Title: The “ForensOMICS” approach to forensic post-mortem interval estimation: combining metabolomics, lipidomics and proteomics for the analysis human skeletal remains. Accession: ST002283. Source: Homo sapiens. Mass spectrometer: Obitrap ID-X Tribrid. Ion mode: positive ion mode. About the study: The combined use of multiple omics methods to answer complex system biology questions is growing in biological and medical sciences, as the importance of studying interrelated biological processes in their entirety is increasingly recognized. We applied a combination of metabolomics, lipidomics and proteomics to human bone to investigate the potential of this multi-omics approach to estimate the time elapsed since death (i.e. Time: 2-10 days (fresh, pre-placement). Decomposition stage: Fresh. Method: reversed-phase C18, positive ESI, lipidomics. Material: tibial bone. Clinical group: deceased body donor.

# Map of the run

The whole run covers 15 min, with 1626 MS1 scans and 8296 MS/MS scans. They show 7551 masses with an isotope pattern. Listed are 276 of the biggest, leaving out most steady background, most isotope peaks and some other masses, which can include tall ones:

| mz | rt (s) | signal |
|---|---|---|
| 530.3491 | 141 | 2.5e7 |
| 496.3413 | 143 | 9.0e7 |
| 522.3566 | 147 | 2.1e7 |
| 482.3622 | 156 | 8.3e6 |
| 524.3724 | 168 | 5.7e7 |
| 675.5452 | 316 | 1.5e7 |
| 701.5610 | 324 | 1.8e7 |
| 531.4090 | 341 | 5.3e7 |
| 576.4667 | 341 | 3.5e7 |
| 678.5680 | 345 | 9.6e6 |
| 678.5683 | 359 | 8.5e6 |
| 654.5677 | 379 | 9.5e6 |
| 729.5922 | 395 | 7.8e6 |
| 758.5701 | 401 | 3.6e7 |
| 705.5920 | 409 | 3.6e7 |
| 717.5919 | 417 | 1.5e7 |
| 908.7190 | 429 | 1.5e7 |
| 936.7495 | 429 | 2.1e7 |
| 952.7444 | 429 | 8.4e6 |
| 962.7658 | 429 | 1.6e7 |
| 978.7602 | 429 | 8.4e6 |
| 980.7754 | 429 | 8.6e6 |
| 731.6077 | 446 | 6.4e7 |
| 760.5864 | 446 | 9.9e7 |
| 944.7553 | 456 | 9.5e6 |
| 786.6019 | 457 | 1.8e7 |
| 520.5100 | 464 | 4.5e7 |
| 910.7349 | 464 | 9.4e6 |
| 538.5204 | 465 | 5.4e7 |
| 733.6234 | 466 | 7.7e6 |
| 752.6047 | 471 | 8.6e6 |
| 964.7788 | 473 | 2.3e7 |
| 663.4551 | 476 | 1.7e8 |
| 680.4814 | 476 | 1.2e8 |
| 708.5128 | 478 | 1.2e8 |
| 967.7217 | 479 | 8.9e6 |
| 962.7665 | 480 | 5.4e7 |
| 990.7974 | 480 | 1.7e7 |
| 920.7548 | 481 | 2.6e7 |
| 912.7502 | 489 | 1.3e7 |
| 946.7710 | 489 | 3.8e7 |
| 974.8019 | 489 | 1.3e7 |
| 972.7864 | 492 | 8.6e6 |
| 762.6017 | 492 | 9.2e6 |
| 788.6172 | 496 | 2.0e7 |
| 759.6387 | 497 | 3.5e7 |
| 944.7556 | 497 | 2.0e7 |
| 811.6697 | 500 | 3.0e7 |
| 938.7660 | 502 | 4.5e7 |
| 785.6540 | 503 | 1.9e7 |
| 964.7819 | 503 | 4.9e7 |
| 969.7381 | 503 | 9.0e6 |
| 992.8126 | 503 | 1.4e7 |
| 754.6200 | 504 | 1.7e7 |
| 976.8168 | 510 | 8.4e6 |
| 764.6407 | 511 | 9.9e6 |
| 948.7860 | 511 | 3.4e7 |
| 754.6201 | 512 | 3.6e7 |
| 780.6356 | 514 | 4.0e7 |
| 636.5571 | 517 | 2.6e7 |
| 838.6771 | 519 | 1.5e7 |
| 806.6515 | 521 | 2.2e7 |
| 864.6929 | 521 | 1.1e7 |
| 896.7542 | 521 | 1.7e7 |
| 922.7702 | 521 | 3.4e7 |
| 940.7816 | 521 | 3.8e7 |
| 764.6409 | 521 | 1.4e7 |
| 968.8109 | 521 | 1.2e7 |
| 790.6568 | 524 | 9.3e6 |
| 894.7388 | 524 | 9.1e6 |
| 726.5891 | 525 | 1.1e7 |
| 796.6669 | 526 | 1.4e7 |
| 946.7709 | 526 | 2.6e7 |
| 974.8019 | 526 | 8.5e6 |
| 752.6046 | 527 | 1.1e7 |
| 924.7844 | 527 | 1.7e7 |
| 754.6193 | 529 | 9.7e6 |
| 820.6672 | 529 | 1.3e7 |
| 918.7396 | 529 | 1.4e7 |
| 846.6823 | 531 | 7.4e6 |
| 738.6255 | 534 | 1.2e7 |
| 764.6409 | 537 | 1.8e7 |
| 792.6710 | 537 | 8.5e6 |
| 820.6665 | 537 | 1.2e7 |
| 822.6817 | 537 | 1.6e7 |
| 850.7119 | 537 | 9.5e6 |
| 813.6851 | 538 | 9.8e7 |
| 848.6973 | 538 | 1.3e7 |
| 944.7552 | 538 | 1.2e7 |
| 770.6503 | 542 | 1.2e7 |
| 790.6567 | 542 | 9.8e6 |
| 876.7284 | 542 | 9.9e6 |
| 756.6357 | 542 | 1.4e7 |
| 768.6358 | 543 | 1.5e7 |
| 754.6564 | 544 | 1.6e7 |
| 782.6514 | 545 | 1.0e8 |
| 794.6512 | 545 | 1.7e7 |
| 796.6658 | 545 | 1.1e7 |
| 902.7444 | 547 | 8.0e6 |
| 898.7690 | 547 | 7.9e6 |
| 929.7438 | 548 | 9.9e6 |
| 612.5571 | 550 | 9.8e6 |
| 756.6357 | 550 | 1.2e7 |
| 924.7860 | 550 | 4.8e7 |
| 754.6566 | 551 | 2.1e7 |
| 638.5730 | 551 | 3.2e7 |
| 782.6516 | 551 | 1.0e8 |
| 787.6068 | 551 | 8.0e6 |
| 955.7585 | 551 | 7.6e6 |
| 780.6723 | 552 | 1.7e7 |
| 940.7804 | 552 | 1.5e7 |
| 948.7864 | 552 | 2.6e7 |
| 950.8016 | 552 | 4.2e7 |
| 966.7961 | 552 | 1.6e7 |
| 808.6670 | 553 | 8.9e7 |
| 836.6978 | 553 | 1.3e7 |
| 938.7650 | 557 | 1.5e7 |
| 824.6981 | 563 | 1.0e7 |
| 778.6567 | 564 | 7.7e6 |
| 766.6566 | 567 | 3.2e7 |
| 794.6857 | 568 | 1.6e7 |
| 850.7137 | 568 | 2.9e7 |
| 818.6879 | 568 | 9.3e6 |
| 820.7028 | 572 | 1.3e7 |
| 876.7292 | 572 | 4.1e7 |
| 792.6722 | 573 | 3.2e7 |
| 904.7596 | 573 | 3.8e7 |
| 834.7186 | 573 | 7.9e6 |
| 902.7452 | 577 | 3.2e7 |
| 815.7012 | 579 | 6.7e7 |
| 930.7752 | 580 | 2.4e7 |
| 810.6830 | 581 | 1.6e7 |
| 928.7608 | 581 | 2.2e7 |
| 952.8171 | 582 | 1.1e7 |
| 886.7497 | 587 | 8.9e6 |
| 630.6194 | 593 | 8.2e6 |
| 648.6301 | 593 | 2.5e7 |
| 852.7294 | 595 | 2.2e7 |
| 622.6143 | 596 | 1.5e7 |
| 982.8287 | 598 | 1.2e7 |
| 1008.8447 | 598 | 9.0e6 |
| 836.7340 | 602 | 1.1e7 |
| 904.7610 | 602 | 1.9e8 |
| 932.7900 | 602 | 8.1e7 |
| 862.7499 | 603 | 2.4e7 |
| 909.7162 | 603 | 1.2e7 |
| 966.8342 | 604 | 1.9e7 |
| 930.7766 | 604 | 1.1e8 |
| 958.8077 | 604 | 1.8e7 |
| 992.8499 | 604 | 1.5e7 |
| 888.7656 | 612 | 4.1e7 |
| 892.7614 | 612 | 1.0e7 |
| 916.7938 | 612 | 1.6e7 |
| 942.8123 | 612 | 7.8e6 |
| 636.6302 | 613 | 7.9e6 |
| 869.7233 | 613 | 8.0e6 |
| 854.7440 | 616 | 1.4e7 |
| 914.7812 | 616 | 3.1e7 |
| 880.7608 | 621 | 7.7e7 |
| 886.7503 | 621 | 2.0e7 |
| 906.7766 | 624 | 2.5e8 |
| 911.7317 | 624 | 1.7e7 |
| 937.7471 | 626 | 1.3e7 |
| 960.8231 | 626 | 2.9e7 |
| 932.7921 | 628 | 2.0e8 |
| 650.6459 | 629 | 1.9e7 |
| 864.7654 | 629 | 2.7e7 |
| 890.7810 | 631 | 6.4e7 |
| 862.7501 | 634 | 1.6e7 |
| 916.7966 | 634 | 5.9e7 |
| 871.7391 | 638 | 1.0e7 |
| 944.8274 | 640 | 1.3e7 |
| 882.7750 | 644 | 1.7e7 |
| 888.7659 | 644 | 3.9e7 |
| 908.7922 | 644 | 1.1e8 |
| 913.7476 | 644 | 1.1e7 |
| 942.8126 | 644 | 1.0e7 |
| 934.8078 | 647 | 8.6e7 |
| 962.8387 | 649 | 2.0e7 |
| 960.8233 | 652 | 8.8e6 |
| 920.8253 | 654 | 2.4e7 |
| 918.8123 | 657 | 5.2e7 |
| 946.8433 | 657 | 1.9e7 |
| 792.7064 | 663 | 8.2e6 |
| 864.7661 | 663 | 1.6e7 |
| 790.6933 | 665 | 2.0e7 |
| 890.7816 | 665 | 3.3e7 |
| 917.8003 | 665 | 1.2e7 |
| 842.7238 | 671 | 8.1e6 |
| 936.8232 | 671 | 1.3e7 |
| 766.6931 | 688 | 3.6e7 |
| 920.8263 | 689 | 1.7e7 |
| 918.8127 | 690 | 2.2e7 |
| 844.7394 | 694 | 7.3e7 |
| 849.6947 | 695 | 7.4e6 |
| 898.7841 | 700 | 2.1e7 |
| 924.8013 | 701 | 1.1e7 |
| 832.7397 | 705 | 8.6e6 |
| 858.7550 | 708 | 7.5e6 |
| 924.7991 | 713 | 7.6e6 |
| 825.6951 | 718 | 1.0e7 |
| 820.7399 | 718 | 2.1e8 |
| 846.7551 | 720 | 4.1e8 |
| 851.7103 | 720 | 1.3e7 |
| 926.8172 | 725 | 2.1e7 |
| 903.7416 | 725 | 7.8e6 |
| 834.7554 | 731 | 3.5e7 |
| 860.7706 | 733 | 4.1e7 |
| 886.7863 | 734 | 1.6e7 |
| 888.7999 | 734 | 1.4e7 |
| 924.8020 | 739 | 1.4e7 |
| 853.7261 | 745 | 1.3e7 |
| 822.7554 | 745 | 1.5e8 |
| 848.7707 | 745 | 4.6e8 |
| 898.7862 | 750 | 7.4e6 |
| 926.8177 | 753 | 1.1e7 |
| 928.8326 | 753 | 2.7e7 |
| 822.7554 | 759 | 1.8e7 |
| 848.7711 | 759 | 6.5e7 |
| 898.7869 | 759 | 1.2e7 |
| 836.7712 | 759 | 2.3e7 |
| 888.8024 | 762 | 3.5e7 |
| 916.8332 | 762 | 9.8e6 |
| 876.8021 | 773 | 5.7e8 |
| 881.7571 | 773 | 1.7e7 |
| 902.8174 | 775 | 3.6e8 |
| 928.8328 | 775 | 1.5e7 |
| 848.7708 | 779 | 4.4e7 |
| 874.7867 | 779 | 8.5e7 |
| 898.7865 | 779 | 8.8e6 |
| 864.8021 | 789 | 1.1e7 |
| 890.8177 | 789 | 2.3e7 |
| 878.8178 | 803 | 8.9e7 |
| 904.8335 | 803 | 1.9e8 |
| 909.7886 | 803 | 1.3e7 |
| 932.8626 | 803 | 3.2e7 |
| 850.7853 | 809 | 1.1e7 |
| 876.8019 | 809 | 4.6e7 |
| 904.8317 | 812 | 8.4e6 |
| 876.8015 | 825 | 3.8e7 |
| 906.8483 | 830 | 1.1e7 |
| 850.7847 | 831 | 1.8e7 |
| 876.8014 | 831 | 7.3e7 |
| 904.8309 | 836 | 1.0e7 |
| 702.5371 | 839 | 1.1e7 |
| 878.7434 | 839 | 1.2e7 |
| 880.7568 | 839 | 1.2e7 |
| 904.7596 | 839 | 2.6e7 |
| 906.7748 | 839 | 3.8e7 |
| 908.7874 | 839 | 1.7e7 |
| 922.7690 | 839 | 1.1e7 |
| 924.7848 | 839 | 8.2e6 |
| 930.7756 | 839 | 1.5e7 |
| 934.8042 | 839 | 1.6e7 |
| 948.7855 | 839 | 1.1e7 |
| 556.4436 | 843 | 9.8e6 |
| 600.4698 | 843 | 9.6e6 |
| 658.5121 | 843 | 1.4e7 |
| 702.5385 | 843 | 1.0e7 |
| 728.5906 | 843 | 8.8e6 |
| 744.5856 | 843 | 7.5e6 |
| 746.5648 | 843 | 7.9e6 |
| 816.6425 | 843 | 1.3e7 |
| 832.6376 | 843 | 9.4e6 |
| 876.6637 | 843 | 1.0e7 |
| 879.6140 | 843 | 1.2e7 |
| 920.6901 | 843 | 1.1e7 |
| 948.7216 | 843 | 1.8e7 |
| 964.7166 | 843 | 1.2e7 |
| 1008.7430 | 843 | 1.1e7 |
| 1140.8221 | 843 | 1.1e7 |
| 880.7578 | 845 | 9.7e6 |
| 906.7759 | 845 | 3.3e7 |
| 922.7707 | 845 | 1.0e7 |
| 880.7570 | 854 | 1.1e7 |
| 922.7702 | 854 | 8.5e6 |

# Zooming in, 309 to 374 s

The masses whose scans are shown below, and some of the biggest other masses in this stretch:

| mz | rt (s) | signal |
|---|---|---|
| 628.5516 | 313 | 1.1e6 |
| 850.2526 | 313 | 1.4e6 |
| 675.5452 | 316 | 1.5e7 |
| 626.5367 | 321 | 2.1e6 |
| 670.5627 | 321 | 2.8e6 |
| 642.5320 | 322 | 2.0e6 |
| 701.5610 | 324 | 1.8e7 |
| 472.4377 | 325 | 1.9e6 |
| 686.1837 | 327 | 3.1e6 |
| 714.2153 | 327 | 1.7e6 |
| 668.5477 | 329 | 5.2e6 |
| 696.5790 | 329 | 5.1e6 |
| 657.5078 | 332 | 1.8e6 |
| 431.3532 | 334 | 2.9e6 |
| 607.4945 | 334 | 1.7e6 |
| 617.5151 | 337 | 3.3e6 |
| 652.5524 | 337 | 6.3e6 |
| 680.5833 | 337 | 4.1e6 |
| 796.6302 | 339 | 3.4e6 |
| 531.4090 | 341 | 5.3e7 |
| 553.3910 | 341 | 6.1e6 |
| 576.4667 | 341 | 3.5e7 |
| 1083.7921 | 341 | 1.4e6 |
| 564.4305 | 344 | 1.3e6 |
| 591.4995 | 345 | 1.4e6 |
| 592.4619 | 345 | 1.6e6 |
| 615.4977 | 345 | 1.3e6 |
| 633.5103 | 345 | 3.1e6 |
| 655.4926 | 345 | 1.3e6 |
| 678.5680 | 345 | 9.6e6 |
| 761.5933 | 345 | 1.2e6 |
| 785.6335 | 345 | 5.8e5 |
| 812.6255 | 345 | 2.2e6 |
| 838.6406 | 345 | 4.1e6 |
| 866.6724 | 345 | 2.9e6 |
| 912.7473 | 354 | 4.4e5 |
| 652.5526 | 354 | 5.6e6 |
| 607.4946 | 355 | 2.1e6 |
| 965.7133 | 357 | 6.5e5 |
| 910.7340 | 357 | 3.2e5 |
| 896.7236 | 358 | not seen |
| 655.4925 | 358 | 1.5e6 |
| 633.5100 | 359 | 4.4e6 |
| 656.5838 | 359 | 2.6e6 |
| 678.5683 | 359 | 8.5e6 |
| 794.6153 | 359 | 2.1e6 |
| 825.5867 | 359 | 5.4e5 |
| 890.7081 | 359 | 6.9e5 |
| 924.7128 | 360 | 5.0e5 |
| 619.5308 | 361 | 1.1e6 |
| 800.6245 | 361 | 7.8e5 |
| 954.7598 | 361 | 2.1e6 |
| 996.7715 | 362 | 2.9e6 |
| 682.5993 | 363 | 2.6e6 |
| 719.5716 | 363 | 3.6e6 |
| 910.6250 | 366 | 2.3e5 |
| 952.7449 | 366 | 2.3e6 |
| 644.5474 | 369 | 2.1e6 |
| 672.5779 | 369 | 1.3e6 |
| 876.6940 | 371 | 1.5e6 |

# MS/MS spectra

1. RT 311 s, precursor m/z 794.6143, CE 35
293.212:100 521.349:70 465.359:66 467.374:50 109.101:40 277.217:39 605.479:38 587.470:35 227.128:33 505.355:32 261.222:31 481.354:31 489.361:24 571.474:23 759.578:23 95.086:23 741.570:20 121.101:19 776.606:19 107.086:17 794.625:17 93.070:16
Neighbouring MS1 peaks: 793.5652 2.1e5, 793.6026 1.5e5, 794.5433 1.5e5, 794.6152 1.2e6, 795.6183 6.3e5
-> Best ion formula, uncertain: C46H84NO9+. This ion alone may not settle the call. (p = 0.69).
Peak assignments:
m/z 93.070 C7H9+
m/z 95.086 C7H11+
m/z 107.086 C8H11+
m/z 109.101 C8H13+
m/z 227.128 C12H19O4+
m/z 261.222 C18H29O+
m/z 277.217 C18H29O2+
m/z 293.212 C18H29O3+
m/z 465.359 C28H49O5+
m/z 467.374 C28H51O5+
m/z 481.354 C28H49O6+
m/z 505.355 C30H49O6+
m/z 521.349 C30H49O7+
m/z 571.474 C37H63O4+
m/z 587.470 C37H63O5+
m/z 605.479 C37H65O6+
m/z 759.578 C46H79O8+
m/z 776.606 C46H82NO8+

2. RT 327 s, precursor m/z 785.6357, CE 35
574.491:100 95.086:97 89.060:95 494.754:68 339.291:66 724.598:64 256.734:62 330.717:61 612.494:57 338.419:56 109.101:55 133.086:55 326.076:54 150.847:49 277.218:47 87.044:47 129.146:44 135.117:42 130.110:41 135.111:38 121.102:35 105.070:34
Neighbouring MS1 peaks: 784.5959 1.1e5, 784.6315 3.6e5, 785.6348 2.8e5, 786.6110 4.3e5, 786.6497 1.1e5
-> Low-mass fragments fit 109.101 C8H13+, 105.070 C8H9+, 95.086 C7H11+, 89.060 C4H9O2+, 87.044 C4H7O2+. Commonly read as 89.060 (polyethylene glycol unit), though other structures fit.

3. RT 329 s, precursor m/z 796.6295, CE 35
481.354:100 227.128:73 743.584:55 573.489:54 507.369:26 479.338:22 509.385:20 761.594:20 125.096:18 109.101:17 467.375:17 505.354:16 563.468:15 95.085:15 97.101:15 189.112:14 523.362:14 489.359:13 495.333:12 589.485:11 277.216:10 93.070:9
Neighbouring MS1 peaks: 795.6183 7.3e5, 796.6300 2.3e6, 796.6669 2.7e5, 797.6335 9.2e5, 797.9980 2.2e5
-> Best ion formula, uncertain: C46H86NO9+.
Peak assignments:
m/z 93.070 C7H9+
m/z 95.085 C7H11+
m/z 97.101 C7H13+
m/z 109.101 C8H13+
m/z 125.096 C8H13O+
m/z 189.112 C9H17O4+
m/z 227.128 C12H19O4+
m/z 277.216 C18H29O2+
m/z 467.375 C28H51O5+
m/z 479.338 C28H47O6+
m/z 481.354 C28H49O6+
m/z 495.333 C28H47O7+
m/z 507.369 C30H51O6+
m/z 509.385 C30H53O6+
m/z 523.362 C30H51O7+
m/z 563.468 C35H63O5+
m/z 573.489 C37H65O4+
m/z 589.485 C37H65O5+
m/z 743.584 C46H79O7+
m/z 761.594 C46H81O8+

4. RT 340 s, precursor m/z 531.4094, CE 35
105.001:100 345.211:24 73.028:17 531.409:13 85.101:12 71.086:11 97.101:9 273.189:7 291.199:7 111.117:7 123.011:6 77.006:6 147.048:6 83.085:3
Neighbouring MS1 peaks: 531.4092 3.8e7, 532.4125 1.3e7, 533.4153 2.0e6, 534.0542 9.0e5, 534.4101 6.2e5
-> Ion formula C30H59O5S+; adduct and structure open. (p = 1.00). Class: Carboxylic acids and derivatives.
Peak assignments:
m/z 71.086 C5H11+
m/z 73.028 C3H5O2+
m/z 77.006 C2H5OS+
m/z 85.101 C6H13+
m/z 97.101 C7H13+
m/z 105.001 C3H5O2S+
m/z 111.117 C8H15+
m/z 123.011 C3H7O3S+
m/z 147.048 C6H11O2S+
m/z 273.189 C15H29O2S+
m/z 291.199 C15H31O3S+
m/z 345.211 C18H33O4S+
m/z 531.409 C30H59O5S+ (precursor)

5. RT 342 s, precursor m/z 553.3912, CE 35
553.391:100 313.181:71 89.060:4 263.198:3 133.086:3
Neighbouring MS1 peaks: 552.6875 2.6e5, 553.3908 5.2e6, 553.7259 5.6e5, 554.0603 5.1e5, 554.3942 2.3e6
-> Appears at about the same time as scan 4, and together they fit one molecule, C30H58O5S, as [M+H]+ there and [M+Na]+ here. [M+Na]+ of C30H58O5S; probably CCCCCCCCCCCCOC(=O)CCSCCC(=O)OCCCCCCC(O)CCCCC or a near isomer. (p = 0.81). Class: Carboxylic acids and derivatives. This ion alone may not settle the call.
Peak assignments:
m/z 263.198 C15H28NaO2+
m/z 313.181 C15H30NaO3S+
m/z 553.391 C30H58NaO5S+ (precursor)

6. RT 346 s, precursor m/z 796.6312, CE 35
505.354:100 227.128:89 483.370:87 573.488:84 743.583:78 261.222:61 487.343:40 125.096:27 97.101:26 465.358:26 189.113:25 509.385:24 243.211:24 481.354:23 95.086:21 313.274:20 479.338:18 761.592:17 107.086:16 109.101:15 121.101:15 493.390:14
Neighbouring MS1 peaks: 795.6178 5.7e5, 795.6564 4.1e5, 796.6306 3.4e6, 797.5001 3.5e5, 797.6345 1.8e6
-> Best ion formula, uncertain: C46H86NO9+. (p = 0.85).
Peak assignments:
m/z 95.086 C7H11+
m/z 97.101 C7H13+
m/z 107.086 C8H11+
m/z 109.101 C8H13+
m/z 125.096 C8H13O+
m/z 189.113 C9H17O4+
m/z 227.128 C12H19O4+
m/z 243.211 C18H27+
m/z 261.222 C18H29O+
m/z 313.274 C19H37O3+
m/z 465.358 C28H49O5+
m/z 479.338 C28H47O6+
m/z 481.354 C28H49O6+
m/z 483.370 C28H51O6+
m/z 493.390 C30H53O5+
m/z 509.385 C30H53O6+
m/z 573.488 C37H65O4+
m/z 743.583 C46H79O7+
m/z 761.592 C46H81O8+

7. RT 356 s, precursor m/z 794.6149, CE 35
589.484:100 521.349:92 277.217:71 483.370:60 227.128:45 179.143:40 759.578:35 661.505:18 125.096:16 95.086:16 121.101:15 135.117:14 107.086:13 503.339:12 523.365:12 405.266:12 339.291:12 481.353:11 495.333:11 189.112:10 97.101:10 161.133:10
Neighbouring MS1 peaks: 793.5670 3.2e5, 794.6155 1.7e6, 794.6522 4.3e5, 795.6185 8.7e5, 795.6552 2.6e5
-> Precursor loses H2O + NH3 to 759.578. Low-mass fragments fit 161.133 C12H17+, 125.096 C8H13O+, 107.086 C8H11+, 97.101 C7H13+, 95.086 C7H11+.

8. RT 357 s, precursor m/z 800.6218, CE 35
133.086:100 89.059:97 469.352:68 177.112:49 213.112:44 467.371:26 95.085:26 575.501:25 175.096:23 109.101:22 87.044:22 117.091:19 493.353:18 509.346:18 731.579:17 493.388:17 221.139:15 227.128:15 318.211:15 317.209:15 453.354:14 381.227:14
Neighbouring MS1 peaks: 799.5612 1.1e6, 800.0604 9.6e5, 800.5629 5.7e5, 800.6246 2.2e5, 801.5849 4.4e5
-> Low-mass fragments fit 117.091 C6H13O2+, 109.101 C8H13+, 95.085 C7H11+, 89.059 C4H9O2+, 87.044 C4H7O2+. Commonly read as 89.059 (polyethylene glycol unit), though other structures fit. The spectrum may be mixed.

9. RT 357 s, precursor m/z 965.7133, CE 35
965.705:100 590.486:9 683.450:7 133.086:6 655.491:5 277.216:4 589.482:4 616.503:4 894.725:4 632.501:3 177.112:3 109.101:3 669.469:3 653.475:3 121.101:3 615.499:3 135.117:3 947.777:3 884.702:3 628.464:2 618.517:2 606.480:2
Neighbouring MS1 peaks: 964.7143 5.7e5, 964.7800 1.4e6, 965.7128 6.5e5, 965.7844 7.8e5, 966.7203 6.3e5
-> Low-mass fragments fit 109.101 C8H13+. The spectrum may be mixed.

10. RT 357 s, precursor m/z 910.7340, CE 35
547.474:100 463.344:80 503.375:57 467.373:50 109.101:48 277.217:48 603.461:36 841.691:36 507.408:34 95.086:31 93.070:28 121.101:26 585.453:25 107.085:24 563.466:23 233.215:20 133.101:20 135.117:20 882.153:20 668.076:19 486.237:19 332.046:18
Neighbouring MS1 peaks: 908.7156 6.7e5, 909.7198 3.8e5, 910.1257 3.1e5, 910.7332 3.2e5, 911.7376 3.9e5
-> Low-mass fragments fit 109.101 C8H13+, 107.085 C8H11+, 95.086 C7H11+, 93.070 C7H9+.

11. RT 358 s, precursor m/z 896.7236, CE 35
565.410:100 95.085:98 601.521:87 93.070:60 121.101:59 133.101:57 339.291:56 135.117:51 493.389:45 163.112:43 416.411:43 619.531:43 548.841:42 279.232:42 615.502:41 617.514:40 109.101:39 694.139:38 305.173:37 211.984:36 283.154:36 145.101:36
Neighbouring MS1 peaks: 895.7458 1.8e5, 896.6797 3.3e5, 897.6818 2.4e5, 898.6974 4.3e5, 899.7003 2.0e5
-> Low-mass fragments fit 163.112 C11H15O+, 145.101 C11H13+, 109.101 C8H13+, 95.085 C7H11+, 93.070 C7H9+.

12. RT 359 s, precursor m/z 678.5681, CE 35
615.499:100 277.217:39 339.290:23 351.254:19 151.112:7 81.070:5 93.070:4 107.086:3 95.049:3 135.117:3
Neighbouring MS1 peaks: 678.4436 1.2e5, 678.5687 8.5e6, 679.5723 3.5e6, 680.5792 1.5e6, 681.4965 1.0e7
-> Likely formula C41H72O6 ([M+NH4]+, ion C41H76NO6+). (p = 0.97). Class: Glycerolipids.
Peak assignments:
m/z 81.070 C6H9+
m/z 93.070 C7H9+
m/z 151.112 C10H15O+
m/z 277.217 C18H29O2+
m/z 339.290 C21H39O3+
m/z 351.254 C21H35O4+
m/z 615.499 C39H67O5+

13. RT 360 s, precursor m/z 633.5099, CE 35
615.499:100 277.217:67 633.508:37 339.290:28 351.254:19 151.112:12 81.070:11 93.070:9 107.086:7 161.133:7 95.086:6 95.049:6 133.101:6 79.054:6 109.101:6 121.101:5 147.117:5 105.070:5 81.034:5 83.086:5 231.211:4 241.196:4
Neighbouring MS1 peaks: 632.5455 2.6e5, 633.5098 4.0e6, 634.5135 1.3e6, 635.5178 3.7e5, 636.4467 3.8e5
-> Ion formula C39H69O6+; adduct and structure open. (p = 0.99). Class: Glycerolipids.
Peak assignments:
m/z 79.054 C6H7+
m/z 81.034 C5H5O+
m/z 81.070 C6H9+
m/z 83.086 C6H11+
m/z 93.070 C7H9+
m/z 95.049 C6H7O+
m/z 95.086 C7H11+
m/z 105.070 C8H9+
m/z 107.086 C8H11+
m/z 109.101 C8H13+
m/z 147.117 C11H15+
m/z 151.112 C10H15O+
m/z 161.133 C12H17+
m/z 277.217 C18H29O2+
m/z 339.290 C21H39O3+
m/z 351.254 C21H35O4+
m/z 615.499 C39H67O5+
m/z 633.508 C39H69O6+ (precursor)

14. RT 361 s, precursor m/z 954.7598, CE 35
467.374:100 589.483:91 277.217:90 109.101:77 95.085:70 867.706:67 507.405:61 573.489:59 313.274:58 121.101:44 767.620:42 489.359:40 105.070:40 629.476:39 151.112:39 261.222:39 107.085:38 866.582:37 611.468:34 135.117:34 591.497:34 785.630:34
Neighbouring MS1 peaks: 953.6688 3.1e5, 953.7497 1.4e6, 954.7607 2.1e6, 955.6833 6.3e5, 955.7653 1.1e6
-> Low-mass fragments fit 151.112 C10H15O+, 109.101 C8H13+, 107.085 C8H11+, 105.070 C8H9+, 95.085 C7H11+.

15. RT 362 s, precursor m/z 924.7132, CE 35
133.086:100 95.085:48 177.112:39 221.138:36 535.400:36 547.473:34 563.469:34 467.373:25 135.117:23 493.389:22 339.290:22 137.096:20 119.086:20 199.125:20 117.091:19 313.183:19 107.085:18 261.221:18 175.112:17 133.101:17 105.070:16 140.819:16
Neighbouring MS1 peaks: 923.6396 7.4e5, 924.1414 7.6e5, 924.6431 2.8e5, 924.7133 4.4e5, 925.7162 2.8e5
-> Low-mass fragments fit 137.096 C9H13O+, 119.086 C9H11+, 117.091 C6H13O2+, 107.085 C8H11+, 105.070 C8H9+, 95.085 C7H11+. The spectrum may be mixed.

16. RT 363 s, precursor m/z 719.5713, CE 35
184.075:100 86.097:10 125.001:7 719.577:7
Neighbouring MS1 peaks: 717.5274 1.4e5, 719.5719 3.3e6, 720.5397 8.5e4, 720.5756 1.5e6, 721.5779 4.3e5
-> Likely formula C39H79N2O7P ([M+H]+, ion C39H80N2O7P+). (p = 0.87).
Peak assignments:
m/z 86.097 C5H12N+
m/z 184.075 C12H10NO+
m/z 719.577 C39H80N2O7P+ (precursor)

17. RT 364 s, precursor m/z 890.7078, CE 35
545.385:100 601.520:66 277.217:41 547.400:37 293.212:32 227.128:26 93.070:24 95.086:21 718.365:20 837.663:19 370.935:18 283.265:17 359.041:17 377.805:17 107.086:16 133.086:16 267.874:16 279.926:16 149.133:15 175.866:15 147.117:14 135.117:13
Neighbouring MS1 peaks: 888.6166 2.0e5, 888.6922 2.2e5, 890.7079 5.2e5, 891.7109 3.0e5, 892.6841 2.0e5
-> Low-mass fragments fit 149.133 C11H17+, 147.117 C11H15+, 107.086 C8H11+, 95.086 C7H11+, 93.070 C7H9+.

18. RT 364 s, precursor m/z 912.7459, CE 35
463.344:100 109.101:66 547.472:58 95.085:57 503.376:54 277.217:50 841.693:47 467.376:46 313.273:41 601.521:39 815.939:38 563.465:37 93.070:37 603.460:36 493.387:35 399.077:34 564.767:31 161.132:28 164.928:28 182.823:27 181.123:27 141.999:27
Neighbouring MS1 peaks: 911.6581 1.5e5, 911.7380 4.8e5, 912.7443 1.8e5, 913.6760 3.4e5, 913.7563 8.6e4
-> Low-mass fragments fit 161.132 C12H17+, 109.101 C8H13+, 95.085 C7H11+, 93.070 C7H9+.

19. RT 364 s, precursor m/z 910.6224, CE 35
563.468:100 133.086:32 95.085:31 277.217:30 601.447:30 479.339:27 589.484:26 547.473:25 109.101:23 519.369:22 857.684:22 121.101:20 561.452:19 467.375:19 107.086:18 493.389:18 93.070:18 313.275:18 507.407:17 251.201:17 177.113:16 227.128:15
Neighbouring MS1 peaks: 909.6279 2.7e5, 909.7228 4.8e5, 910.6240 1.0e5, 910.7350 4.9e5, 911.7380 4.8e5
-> Low-mass fragments fit 109.101 C8H13+, 107.086 C8H11+, 95.085 C7H11+, 93.070 C7H9+. The spectrum may be mixed.

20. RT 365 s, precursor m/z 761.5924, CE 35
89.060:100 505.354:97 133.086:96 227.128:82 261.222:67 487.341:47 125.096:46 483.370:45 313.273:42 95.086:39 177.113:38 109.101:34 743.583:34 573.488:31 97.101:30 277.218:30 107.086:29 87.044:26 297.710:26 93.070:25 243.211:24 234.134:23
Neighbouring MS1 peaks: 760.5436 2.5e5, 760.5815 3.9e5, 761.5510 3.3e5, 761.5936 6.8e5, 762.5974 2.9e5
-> Best ion formula, uncertain: C44H82NaO8+. The call may need more than this one scan. (p = 0.51).
Peak assignments:
m/z 87.044 C4H7O2+
m/z 93.070 C7H9+
m/z 95.086 C7H11+
m/z 97.101 C7H13+
m/z 107.086 C8H11+
m/z 109.101 C8H13+
m/z 125.096 C8H13O+
m/z 227.128 C12H19O4+
m/z 243.211 C18H27+
m/z 261.222 C18H29O+
m/z 313.273 C19H37O3+
m/z 483.370 C28H51O6+
m/z 487.341 C28H48NaO5+
m/z 573.488 C37H65O4+
m/z 743.583 C44H80NaO7+

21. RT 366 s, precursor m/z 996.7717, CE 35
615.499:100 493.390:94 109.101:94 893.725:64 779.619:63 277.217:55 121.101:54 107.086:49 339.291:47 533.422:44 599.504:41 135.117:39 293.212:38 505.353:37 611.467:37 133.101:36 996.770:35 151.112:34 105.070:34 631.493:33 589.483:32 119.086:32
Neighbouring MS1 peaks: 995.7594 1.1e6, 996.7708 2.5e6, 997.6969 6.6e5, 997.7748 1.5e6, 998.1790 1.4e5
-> Low-mass fragments fit 151.112 C10H15O+, 119.086 C9H11+, 109.101 C8H13+, 107.086 C8H11+, 105.070 C8H9+.

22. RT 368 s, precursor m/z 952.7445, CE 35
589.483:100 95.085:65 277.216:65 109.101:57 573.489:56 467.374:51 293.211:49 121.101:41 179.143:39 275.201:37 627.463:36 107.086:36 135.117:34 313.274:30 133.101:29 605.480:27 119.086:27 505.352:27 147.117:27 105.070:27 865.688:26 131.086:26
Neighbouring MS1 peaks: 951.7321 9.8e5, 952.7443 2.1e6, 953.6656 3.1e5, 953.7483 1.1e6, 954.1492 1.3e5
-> Low-mass fragments fit 147.117 C11H15+, 131.086 C10H11+, 119.086 C9H11+, 109.101 C8H13+, 107.086 C8H11+, 105.070 C8H9+, 95.085 C7H11+.

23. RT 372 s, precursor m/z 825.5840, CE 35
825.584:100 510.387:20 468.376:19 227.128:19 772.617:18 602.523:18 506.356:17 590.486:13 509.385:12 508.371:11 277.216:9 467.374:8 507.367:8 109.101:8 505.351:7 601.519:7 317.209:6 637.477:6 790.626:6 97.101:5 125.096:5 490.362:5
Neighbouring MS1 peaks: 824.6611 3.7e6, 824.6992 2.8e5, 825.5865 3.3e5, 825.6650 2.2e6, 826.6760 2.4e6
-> Low-mass fragments fit 125.096 C8H13O+, 109.101 C8H13+, 97.101 C7H13+. The spectrum may be mixed.

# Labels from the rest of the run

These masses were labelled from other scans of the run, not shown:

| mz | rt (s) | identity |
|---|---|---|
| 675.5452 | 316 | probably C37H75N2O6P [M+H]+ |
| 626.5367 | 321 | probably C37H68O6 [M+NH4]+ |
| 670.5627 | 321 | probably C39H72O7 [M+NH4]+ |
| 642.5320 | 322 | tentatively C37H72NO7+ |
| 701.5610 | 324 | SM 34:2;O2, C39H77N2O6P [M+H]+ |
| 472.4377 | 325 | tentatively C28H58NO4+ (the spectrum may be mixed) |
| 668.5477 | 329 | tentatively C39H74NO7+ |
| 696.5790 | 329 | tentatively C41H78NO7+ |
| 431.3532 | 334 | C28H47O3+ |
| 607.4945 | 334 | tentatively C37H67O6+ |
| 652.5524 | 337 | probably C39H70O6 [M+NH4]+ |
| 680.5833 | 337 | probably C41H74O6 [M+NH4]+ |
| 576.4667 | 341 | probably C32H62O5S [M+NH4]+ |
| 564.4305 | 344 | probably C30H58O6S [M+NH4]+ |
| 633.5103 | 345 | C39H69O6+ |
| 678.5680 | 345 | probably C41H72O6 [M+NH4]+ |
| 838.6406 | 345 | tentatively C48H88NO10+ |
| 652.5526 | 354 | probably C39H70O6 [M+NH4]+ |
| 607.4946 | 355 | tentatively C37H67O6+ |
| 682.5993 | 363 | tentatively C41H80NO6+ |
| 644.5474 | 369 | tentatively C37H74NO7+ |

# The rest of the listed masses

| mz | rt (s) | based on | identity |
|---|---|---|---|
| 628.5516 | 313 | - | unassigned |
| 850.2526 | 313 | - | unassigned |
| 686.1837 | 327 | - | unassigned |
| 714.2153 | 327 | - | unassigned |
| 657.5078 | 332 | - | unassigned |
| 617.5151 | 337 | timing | probably [M+H-H2O]+ of the molecule that gives 652.5524 (C39H70O6) |
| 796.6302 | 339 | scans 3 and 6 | tentatively C46H86NO9+ |
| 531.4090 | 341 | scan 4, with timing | probably [M+H]+ of the molecule that gives 553.3910 (likely CCCCCCCCCCCCOC(=O)CCSCCC(=O)OCCCCCCC(O)CCCCC or an isomer), usually a lab contaminant |
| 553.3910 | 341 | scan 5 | likely CCCCCCCCCCCCOC(=O)CCSCCC(=O)OCCCCCCC(O)CCCCC or an isomer, C30H58O5S [M+Na]+, usually a lab contaminant |
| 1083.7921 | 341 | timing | probably [2M+Na]+ of the molecule that gives 553.3910 (likely CCCCCCCCCCCCOC(=O)CCSCCC(=O)OCCCCCCC(O)CCCCC or an isomer), usually a lab contaminant |
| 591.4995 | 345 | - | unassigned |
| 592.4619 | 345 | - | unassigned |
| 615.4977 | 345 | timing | probably [M+H-H2O]+ of the molecule that gives 633.5103 (C39H68O6) |
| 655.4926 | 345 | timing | probably [M+Na]+ of the molecule that gives 633.5103 (C39H68O6) |
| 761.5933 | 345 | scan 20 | tentatively C44H82NaO8+ |
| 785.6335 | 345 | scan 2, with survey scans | probably an isotope peak of 784.6302 |
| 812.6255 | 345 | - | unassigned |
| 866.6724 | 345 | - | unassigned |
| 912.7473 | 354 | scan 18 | unassigned |
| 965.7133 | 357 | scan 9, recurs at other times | unassigned (perhaps background, or a peak's tail) |
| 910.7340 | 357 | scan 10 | unassigned |
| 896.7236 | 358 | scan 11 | unassigned |
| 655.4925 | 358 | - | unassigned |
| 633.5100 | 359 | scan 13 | C39H69O6+ |
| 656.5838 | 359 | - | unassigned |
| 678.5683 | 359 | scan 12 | probably C41H72O6 [M+NH4]+ |
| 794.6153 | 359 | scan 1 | tentatively C46H84NO9+ |
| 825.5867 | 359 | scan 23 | unassigned |
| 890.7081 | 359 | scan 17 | unassigned |
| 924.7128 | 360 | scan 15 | unassigned |
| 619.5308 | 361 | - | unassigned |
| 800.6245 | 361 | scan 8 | unassigned |
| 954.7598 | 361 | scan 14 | unassigned |
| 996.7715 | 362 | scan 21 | unassigned |
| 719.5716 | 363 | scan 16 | probably C39H79N2O7P [M+H]+ |
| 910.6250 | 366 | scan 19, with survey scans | probably an isotope peak of 909.6254 |
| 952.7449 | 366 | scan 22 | unassigned |
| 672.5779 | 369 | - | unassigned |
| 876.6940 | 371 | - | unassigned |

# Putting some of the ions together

- At 337 s, 2 masses probably come from one molecule, C39H70O6: 652.5524 [M+NH4]+ and 617.5151 [M+H-H2O]+.
- At 341 s, 3 masses probably come from one molecule, likely CCCCCCCCCCCCOC(=O)CCSCCC(=O)OCCCCCCC(O)CCCCC or an isomer (C30H58O5S), usually a lab contaminant: 553.3910 [M+Na]+, 531.4090 [M+H]+ and 1083.7921 [2M+Na]+.
- At 345 s, 3 masses probably come from one molecule, C39H68O6: 633.5103 [M+H]+, 655.4926 [M+Na]+ and 615.4977 [M+H-H2O]+.